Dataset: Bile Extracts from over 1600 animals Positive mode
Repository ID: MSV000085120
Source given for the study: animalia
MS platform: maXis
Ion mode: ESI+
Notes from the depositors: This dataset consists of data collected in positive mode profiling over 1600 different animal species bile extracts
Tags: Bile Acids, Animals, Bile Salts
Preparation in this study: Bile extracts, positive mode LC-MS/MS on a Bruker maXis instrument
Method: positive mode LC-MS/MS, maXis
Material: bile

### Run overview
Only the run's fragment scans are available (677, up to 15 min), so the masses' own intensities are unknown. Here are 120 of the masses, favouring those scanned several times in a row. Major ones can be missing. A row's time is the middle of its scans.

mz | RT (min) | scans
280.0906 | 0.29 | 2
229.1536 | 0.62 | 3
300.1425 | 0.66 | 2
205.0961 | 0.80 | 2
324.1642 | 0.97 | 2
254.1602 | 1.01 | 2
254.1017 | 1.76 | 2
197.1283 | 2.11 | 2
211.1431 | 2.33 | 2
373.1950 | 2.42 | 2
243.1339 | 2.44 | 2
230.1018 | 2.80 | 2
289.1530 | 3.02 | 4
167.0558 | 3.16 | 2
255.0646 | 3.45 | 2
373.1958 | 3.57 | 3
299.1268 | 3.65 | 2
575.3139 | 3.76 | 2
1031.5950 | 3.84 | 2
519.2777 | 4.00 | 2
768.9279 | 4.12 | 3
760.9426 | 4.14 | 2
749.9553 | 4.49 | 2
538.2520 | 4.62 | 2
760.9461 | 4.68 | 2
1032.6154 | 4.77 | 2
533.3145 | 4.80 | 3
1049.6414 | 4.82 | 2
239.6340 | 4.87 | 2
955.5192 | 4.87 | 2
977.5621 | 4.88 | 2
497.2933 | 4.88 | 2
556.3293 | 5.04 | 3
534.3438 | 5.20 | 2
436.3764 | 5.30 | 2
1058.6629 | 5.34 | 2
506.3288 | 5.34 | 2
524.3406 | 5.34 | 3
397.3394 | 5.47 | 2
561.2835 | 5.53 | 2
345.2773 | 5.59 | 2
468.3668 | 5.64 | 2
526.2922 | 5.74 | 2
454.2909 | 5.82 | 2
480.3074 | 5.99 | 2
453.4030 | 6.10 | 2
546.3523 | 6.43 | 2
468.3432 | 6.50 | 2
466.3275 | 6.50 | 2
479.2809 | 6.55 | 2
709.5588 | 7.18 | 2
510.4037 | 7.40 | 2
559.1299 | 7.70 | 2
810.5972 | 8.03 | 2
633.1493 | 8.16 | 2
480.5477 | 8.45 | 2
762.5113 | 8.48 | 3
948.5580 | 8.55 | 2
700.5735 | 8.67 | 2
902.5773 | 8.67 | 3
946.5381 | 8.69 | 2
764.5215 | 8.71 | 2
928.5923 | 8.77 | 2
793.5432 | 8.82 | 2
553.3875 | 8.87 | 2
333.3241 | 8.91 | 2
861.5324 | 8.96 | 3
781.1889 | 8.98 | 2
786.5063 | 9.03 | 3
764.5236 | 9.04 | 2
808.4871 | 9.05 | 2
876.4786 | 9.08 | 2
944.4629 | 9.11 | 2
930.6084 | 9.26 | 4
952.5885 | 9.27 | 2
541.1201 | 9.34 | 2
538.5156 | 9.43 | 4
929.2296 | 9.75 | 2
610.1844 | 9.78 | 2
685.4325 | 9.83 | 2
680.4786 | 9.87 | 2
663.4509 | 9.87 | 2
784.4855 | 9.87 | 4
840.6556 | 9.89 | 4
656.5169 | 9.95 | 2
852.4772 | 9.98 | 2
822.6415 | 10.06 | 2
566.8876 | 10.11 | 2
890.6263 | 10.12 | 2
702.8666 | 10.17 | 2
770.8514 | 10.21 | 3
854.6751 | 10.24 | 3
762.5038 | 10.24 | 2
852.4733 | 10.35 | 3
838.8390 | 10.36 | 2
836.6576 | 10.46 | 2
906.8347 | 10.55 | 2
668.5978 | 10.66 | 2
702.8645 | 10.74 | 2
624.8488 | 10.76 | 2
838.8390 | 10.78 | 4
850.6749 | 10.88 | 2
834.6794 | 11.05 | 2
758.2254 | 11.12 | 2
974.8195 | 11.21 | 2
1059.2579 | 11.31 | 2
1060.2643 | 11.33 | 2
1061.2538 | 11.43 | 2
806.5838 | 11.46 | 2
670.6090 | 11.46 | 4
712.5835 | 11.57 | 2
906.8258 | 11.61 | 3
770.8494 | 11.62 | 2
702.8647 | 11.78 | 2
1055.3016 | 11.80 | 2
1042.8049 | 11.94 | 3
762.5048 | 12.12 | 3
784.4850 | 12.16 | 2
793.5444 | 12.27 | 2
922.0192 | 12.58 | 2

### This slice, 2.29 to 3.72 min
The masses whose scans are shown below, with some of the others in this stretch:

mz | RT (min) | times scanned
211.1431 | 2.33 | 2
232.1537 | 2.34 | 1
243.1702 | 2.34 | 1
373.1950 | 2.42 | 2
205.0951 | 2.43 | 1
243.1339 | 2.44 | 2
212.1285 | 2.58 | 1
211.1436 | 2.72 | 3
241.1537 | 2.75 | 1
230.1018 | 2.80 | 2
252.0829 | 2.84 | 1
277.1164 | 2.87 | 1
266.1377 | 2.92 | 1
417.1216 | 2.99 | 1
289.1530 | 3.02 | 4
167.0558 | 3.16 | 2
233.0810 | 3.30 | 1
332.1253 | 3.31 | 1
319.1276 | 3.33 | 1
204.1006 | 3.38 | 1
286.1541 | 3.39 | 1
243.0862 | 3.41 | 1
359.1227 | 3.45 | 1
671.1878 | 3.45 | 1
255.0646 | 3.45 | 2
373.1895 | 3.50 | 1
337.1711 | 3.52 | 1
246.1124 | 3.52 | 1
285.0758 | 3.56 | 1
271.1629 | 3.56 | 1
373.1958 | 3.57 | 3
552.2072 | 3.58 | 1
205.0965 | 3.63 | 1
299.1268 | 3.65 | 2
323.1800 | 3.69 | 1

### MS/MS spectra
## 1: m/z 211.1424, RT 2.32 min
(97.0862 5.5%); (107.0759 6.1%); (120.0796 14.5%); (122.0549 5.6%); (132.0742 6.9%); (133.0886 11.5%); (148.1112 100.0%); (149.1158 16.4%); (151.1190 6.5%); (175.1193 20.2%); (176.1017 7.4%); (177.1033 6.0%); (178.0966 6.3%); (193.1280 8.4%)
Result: Ion formula probably C11H19N2O2+. Estimated probability 0.77.
Fragment ions: 148.1112: C10H14N+ | 120.0796: C8H10N+

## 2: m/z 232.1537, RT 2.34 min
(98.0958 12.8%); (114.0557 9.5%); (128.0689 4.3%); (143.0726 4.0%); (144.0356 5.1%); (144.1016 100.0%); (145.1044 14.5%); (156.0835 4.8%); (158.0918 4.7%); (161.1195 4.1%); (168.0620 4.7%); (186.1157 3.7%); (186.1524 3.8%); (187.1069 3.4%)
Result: The ion is C11H22NO4+. Estimated probability 0.97. Class: Carboxylic acids and derivatives.
Fragment ions: 144.1016: C7H14NO2+ | 114.0557: C5H8NO2+ | 98.0958: C6H12N+

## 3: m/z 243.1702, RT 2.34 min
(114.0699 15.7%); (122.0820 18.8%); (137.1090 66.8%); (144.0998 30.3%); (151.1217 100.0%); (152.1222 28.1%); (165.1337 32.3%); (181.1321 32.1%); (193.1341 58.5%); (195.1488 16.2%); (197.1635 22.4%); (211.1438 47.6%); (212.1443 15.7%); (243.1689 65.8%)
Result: Ion formula probably C12H23N2O3+. Estimated probability 0.52.
Fragment ions: 243.1689: C12H23N2O3+ precursor | 211.1438: C11H19N2O2+ | 197.1635: C11H21N2O+ | 195.1488: C11H19N2O+ | 193.1341: C11H17N2O+ | 181.1321: C10H17N2O+ | 151.1217: C9H15N2+ | 122.0820: C4H12NO3+

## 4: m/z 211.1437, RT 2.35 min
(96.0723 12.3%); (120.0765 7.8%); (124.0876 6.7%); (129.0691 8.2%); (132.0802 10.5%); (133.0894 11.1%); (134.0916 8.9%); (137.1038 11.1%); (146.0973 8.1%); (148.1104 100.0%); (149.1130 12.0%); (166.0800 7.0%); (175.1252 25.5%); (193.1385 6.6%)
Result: The ion is C11H19N2O2+. Estimated probability 0.93.
Fragment ions: 148.1104: C10H14N+ | 133.0894: C9H11N+• | 132.0802: C9H10N+ | 129.0691: C10H9+

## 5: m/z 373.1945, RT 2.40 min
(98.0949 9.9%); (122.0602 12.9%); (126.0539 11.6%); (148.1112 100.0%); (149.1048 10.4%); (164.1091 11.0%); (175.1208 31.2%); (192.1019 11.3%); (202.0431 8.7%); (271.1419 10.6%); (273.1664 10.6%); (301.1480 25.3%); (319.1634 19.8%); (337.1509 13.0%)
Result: Mass differences fit 3 H2O to 319.1634. By mass alone: 148.1112 C10H14N+, 122.0602 C7H8NO+, 98.0949 C6H12N+. No confident formula. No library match.

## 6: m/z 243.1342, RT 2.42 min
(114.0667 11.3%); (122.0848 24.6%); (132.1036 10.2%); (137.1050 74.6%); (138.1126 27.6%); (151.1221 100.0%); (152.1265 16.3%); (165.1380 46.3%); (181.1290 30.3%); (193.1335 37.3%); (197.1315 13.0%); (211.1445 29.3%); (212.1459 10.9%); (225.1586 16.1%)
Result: Ion formula probably C11H19N2O4+. This scan alone may not settle the call.

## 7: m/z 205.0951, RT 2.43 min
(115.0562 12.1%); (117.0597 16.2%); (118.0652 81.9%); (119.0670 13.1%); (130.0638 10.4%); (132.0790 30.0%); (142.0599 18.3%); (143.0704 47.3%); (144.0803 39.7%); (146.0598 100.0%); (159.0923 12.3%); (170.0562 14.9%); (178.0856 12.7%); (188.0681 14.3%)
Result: Tentatively Tryptophan, NC(Cc1c[nH]c2ccccc12)C(=O)O (C11H12N2O2, [M+H]+). Estimated probability 0.70. Class: Indoles and derivatives.
Fragment ions: 178.0856: C10H12NO2+ | 159.0923: C10H11N2+ | 146.0598: C9H8NO+ | 144.0803: C10H10N+ | 130.0638: C9H8N+ | 118.0652: C8H8N+
Structure candidates for C11H12N2O2 [M+H]+, most likely first: 0.70 Tryptophan, NC(Cc1c[nH]c2ccccc12)C(=O)O | 0.30 something else

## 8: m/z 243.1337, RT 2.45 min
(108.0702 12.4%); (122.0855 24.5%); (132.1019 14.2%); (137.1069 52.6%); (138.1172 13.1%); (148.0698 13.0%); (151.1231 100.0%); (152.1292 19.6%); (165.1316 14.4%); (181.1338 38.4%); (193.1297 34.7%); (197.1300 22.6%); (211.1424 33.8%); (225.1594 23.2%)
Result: Ion formula probably C11H19N2O4+. This scan alone may not settle the call.

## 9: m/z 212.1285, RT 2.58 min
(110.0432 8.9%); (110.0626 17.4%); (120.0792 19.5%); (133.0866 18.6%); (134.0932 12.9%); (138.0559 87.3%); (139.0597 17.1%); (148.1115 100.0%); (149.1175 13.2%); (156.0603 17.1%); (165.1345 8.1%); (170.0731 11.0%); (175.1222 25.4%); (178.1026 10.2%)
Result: Ion formula probably C11H18NO3+.

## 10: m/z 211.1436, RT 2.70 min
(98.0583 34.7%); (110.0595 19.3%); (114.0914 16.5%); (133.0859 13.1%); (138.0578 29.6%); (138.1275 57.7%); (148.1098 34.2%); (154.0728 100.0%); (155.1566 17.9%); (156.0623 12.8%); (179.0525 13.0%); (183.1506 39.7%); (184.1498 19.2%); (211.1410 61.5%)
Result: By mass alone: 138.1275 C9H16N+. No confident formula. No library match.

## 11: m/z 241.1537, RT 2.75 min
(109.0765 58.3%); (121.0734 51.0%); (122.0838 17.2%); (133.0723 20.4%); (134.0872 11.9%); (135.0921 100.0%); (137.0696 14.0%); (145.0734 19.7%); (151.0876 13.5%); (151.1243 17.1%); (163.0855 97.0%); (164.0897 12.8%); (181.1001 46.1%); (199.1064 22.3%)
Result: Ion C12H21N2O3+, likely [M+H]+ of C12H20N2O3; structure open. Estimated probability 0.79.
Fragment ions: 199.1064: C9H15N2O3+ | 163.0855: C9H11N2O+ | 137.0696: C7H9N2O+ | 135.0921: C8H11N2+ | 122.0838: C7H10N2+• | 109.0765: C6H9N2+

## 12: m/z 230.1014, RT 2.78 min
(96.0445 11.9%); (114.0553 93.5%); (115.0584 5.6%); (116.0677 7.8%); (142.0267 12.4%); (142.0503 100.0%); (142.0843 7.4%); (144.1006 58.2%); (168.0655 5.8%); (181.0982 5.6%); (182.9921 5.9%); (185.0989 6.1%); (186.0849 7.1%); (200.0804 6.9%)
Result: Mass differences fit C3H2O3 to 144.1006. Candidate ion formulas, none certain: C10H16NO5+, score 0.73. If right, neutral C10H15NO5, [M+H]+. Under C10H16NO5+: peaks explained: 168.0655 C8H10NO3+, 144.1006 C7H14NO2+, 142.0503 C6H8NO3+, 114.0553 C5H8NO2+, 96.0445 C5H6NO+. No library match.

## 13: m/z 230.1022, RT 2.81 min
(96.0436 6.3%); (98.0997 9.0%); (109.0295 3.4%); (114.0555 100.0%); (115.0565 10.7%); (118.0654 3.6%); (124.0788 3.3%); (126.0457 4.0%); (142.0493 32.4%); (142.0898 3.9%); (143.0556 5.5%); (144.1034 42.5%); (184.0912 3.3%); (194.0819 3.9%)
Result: By mass alone: 142.0493 C6H8NO3+, 114.0555 C5H8NO2+. No confident formula. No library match.

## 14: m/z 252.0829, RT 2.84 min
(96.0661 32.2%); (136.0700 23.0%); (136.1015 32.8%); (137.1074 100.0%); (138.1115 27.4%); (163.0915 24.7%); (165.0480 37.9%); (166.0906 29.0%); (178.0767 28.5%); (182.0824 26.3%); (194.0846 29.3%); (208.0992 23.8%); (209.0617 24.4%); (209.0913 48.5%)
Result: No confident formula. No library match.

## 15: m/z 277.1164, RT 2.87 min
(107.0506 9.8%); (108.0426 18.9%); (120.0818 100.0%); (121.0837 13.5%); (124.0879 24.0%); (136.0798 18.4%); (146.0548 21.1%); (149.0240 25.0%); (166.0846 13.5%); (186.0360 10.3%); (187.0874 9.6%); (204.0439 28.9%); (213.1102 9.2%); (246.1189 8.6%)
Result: Ion formula probably C14H17N2O4+. This scan alone may not settle the call.

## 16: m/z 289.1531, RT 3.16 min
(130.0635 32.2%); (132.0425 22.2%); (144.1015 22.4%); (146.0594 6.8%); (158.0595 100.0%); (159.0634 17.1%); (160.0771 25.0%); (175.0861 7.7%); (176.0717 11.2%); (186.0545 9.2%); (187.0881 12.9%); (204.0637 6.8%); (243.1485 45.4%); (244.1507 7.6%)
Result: Ion C16H21N2O3+, likely [M+H]+ of C16H20N2O3; structure open. Estimated probability 0.78. Class: Carboxylic acids and derivatives.
Fragment ions: 243.1485: C15H19N2O+ | 204.0637: C11H10NO3+ | 186.0545: C11H8NO2+ | 175.0861: C10H11N2O+ | 158.0595: C10H8NO+ | 146.0594: C9H8NO+ | 144.1015: C7H14NO2+ | 130.0635: C9H8N+

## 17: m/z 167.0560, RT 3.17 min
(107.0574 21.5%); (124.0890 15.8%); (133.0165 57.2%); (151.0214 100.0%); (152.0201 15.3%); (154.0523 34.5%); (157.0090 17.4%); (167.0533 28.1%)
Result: Ion formula probably C5H11O6+. This scan alone may not settle the call. Some main peaks are unassigned, so the spectrum may be mixed.

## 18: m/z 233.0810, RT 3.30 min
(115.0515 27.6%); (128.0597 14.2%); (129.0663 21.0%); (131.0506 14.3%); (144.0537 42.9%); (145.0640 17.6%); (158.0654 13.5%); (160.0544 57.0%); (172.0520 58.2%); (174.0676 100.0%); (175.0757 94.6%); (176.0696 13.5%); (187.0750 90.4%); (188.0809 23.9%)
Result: Mass differences fit CH2O2 to 187.0750. Candidate ion formulas, none certain: C13H13O4+, score 0.95. If right, neutral C13H12O4, [M+H]+. Under C13H13O4+: assigned ions: 187.0750 C12H11O2+, 175.0757 C11H11O2+, 145.0640 C10H9O+. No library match.

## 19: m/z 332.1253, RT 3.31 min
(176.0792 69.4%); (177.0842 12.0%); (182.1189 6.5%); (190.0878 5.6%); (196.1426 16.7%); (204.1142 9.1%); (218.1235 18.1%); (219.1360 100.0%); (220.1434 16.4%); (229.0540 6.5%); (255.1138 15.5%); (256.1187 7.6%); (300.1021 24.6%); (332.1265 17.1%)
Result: No confident formula. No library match.

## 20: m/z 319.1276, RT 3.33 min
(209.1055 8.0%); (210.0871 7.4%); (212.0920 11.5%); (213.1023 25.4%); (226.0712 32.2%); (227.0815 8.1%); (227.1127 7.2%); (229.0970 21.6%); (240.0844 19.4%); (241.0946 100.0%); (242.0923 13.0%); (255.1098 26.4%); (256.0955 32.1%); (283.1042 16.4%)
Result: Ion C16H19N2O5+, likely [M+H]+ of C16H18N2O5; structure open. Estimated probability 0.90.
Fragment ions: 256.0955: C15H14NO3+ | 255.1098: C12H17NO5+• | 242.0923: C15H14O3+• | 241.0946: C14H13N2O2+ | 240.0844: C11H14NO5+ | 229.0970: C13H13N2O2+ | 227.0815: C13H11N2O2+ | 226.0712: C10H12NO5+ | 213.1023: C13H13N2O+ | 212.0920: C10H14NO4+ | 209.1055: C14H13N2+
Structure candidates for C16H18N2O5 [M+H]+, most likely first: 0.09 C=CC1=C(C)C(O)(C=C2NC(=O)C(CCC(=O)O)=C2C)NC1=O | 0.08 C=CC1=C(C)C(=O)NC1(O)C=C1NC(=O)C(CCC(=O)O)=C1C | 0.05 C=CC1=C(C)C(=O)NC1=CC1(O)NC(=O)C(CCC(=O)O)=C1C | 0.78 something else

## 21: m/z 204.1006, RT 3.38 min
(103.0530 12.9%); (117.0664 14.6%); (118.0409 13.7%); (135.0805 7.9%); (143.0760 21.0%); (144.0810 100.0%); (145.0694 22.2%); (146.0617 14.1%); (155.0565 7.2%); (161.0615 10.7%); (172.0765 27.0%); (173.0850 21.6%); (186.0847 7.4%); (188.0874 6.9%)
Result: Ion C12H14NO2+, likely [M+H]+ of C12H13NO2; structure open.

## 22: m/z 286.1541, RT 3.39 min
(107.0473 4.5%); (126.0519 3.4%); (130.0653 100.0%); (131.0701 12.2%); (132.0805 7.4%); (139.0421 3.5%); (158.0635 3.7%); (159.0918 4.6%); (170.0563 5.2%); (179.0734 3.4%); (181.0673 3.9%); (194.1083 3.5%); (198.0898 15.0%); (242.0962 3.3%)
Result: Ion formula probably C16H20N3O2+. Estimated probability 0.65. Class: Indoles and derivatives.
Fragment ions: 198.0898: C13H12NO+ | 159.0918: C10H11N2+ | 132.0805: C9H10N+ | 130.0653: C9H8N+

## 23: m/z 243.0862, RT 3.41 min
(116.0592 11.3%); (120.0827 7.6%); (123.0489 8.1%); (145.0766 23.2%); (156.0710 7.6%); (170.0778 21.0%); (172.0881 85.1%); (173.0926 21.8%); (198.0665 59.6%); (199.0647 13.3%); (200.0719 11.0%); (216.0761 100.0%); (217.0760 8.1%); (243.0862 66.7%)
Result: Likely lumichrome, Cc1cc2nc3[nH]c(=O)[nH]c(=O)c3nc2cc1C (C12H10N4O2, [M+H]+). Estimated probability 0.83. Class: Pteridines and derivatives. This scan alone may not settle the call.
Fragment ions: 243.0862: C12H11N4O2+ precursor | 216.0761: C11H10N3O2+ | 198.0665: C11H8N3O+ | 145.0766: C9H9N2+
Structure candidates for C12H10N4O2 [M+H]+, most likely first: 0.83 lumichrome, Cc1cc2nc3[nH]c(=O)[nH]c(=O)c3nc2cc1C | 0.17 something else

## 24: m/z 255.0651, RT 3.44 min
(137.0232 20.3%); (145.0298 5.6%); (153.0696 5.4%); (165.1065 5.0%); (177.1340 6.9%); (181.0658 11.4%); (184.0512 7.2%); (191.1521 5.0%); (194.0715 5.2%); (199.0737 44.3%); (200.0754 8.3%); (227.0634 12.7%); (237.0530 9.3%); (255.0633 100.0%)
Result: The ion is C15H11O4+. Estimated probability 1.00.
Fragment ions: 255.0633: C15H11O4+ precursor | 237.0530: C15H9O3+ | 199.0737: C13H11O2+ | 194.0715: C14H10O+• | 184.0512: C12H8O2+• | 153.0696: C12H9+ | 137.0232: C7H5O3+
Structure candidates for C15H10O4 [M+H]+, most likely first: 0.11 Hispidol, O=C1C(=Cc2ccc(O)cc2)Oc2cc(O)ccc21 | 0.08 Daidzein, O=c1c(-c2ccc(O)cc2)coc2cc(O)ccc12 | 0.04 8,4'-Dihydroxyisoflavone, O=c1c(-c2ccc(O)cc2)coc2c(O)cccc12 | 0.77 something else

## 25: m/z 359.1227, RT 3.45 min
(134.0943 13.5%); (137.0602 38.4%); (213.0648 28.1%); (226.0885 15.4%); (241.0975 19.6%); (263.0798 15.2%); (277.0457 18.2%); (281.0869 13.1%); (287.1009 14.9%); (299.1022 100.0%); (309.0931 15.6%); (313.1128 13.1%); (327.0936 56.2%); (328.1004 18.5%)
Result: Ion formula probably C18H19N2O6+. Estimated probability 0.52.
Fragment ions: 299.1022: C16H15N2O4+ | 287.1009: C15H15N2O4+ | 281.0869: C13H15NO6+• | 277.0457: C12H9N2O6+ | 263.0798: C16H11N2O2+ | 241.0975: C14H13N2O2+ | 213.0648: C12H9N2O2+ | 137.0602: C8H9O2+

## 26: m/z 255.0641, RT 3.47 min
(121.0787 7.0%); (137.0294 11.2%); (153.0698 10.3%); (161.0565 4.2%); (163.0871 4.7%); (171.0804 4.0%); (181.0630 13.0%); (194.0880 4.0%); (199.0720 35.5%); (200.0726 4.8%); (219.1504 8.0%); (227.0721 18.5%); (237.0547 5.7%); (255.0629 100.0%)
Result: The ion is C15H11O4+.

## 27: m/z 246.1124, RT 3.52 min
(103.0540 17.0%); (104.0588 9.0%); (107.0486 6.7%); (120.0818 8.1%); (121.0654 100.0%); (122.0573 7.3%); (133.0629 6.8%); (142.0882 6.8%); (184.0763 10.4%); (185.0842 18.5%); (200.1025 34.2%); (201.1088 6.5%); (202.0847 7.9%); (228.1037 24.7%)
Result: Ion formula probably C14H16NO3+. Estimated probability 0.89.
Fragment ions: 202.0847: C12H12NO2+ | 185.0842: C12H11NO+• | 184.0763: C12H10NO+ | 121.0654: C8H9O+ | 107.0486: C7H7O+ | 103.0540: C8H7+

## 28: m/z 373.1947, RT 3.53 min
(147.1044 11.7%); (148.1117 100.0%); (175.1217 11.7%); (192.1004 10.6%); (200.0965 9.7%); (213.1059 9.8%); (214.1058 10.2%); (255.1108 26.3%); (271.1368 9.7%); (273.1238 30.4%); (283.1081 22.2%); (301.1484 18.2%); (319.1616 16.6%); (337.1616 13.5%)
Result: Mass differences fit 3 H2O to 319.1616. By mass alone: 148.1117 C10H14N+. No confident formula. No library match.

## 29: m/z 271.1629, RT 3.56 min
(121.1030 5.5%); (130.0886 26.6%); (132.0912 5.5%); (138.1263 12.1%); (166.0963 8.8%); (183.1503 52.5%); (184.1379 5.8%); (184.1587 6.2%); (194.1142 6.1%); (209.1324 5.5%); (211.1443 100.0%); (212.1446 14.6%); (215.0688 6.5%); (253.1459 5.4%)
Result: Ion formula probably C13H23N2O4+. Estimated probability 0.58. Class: Carboxylic acids and derivatives.
Fragment ions: 211.1443: C11H19N2O2+ | 138.1263: C9H16N+

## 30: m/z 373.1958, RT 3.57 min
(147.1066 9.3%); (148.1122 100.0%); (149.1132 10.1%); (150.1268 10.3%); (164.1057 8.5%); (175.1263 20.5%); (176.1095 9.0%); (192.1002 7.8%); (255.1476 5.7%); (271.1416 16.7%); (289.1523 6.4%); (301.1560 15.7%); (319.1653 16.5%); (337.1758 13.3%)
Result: Mass differences fit 2 H2O to 337.1758, 3 H2O to 319.1653. Candidate ion formulas, none certain: C17H29N2O7+, score 0.53. If right, neutral C17H28N2O7, [M+H]+. Under C17H29N2O7+: assigned ions: 337.1758 C17H25N2O5+, 319.1653 C17H23N2O4+, 301.1560 C17H21N2O3+, 289.1523 C16H21N2O3+, 271.1416 C16H19N2O2+, 255.1476 C16H19N2O+, 192.1002 C11H14NO2+, 164.1057 C10H14NO+, 150.1268 C10H16N+, 148.1122 C10H14N+. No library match.

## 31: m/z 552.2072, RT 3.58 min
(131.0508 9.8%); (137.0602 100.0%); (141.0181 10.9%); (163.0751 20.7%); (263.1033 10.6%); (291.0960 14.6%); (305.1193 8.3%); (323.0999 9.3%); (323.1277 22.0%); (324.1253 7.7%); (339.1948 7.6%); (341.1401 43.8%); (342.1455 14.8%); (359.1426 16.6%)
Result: The ion is C26H34NO12+. Estimated probability 0.99. Class: Lignan glycosides.
Fragment ions: 341.1401: C23H19NO2+• | 339.1948: C22H27O3+ | 324.1253: C12H22NO9+ | 323.1277: C20H19O4+ | 291.0960: C11H17NO8+• | 163.0751: C10H11O2+ | 141.0181: C6H5O4+ | 137.0602: C8H9O2+

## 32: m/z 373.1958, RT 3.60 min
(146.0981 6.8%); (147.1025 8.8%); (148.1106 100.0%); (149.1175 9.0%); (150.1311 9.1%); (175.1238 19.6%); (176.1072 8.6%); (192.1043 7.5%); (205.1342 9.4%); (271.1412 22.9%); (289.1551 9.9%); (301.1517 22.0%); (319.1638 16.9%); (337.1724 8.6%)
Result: Mass differences fit 3 H2O to 319.1638. No confident formula. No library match.

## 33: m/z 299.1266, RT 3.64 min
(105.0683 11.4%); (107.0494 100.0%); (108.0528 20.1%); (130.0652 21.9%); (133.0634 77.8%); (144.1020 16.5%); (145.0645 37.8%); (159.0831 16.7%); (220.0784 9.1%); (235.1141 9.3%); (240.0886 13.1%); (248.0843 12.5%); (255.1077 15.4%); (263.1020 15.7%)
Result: The ion is C18H19O4+. This scan alone may not settle the call. Estimated probability 0.98.
Fragment ions: 145.0645: C10H9O+ | 133.0634: C9H9O+ | 107.0494: C7H7O+ | 105.0683: C8H9+
Structure candidates for C18H18O4 [M+H]+, most likely first: 0.10 Enterolactone, O=C1OCC(Cc2cccc(O)c2)C1Cc1cccc(O)c1 | 0.06 3,4-bis[(4-hydroxyphenyl)methyl]oxolan-2-one, O=C1OCC(Cc2ccc(O)cc2)C1Cc1ccc(O)cc1 | 0.84 something else

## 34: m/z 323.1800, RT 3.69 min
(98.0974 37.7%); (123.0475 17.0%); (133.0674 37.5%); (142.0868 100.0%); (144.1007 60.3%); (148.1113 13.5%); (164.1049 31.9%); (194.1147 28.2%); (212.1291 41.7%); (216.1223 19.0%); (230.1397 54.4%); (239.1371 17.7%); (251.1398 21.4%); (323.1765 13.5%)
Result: Candidate ion formulas, none certain: C13H27N2O7+, score 0.83. If right, neutral C13H26N2O7, [M+H]+. Under C13H27N2O7+: fragments: 251.1398 C13H19N2O3+, 239.1371 C12H19N2O3+, 230.1397 C11H20NO4+, 216.1223 C10H18NO4+, 212.1291 C11H18NO3+, 148.1113 C10H14N+, 144.1007 C7H14NO2+, 142.0868 C7H12NO2+. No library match.

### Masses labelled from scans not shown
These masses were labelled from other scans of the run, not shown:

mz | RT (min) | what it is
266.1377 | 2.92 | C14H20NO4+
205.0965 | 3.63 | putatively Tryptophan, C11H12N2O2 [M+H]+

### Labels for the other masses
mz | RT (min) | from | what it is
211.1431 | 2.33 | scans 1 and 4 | tentatively C11H19N2O2+
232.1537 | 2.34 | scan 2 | C11H22NO4+
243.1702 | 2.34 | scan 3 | tentatively C12H23N2O3+
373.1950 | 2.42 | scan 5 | unknown
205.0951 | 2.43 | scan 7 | tentatively Tryptophan, C11H12N2O2 [M+H]+
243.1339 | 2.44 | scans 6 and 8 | tentatively C11H19N2O4+
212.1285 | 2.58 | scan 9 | tentatively C11H18NO3+
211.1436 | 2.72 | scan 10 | unknown
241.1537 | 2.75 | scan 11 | probably C12H20N2O3 [M+H]+
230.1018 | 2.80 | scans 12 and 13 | unknown
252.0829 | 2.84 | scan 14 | unknown
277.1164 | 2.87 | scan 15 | tentatively C14H17N2O4+
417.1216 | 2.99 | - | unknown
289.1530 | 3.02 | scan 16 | probably C16H20N2O3 [M+H]+
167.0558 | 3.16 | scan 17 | tentatively C5H11O6+ (the spectrum may be mixed)
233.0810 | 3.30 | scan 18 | unknown
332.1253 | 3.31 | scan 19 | unknown
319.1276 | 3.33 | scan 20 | probably C16H18N2O5 [M+H]+
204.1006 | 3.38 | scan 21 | probably C12H13NO2 [M+H]+
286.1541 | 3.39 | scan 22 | tentatively C16H20N3O2+
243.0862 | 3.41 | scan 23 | likely lumichrome, C12H10N4O2 [M+H]+
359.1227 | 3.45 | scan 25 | tentatively C18H19N2O6+
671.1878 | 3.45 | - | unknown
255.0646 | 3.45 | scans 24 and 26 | C15H11O4+
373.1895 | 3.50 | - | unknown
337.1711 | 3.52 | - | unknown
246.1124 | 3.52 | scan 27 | tentatively C14H16NO3+
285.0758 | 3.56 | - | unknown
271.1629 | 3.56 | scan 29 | tentatively C13H23N2O4+
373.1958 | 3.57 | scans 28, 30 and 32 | unknown
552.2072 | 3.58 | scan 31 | C26H34NO12+
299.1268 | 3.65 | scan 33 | probably C18H19O4+
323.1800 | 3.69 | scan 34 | unknown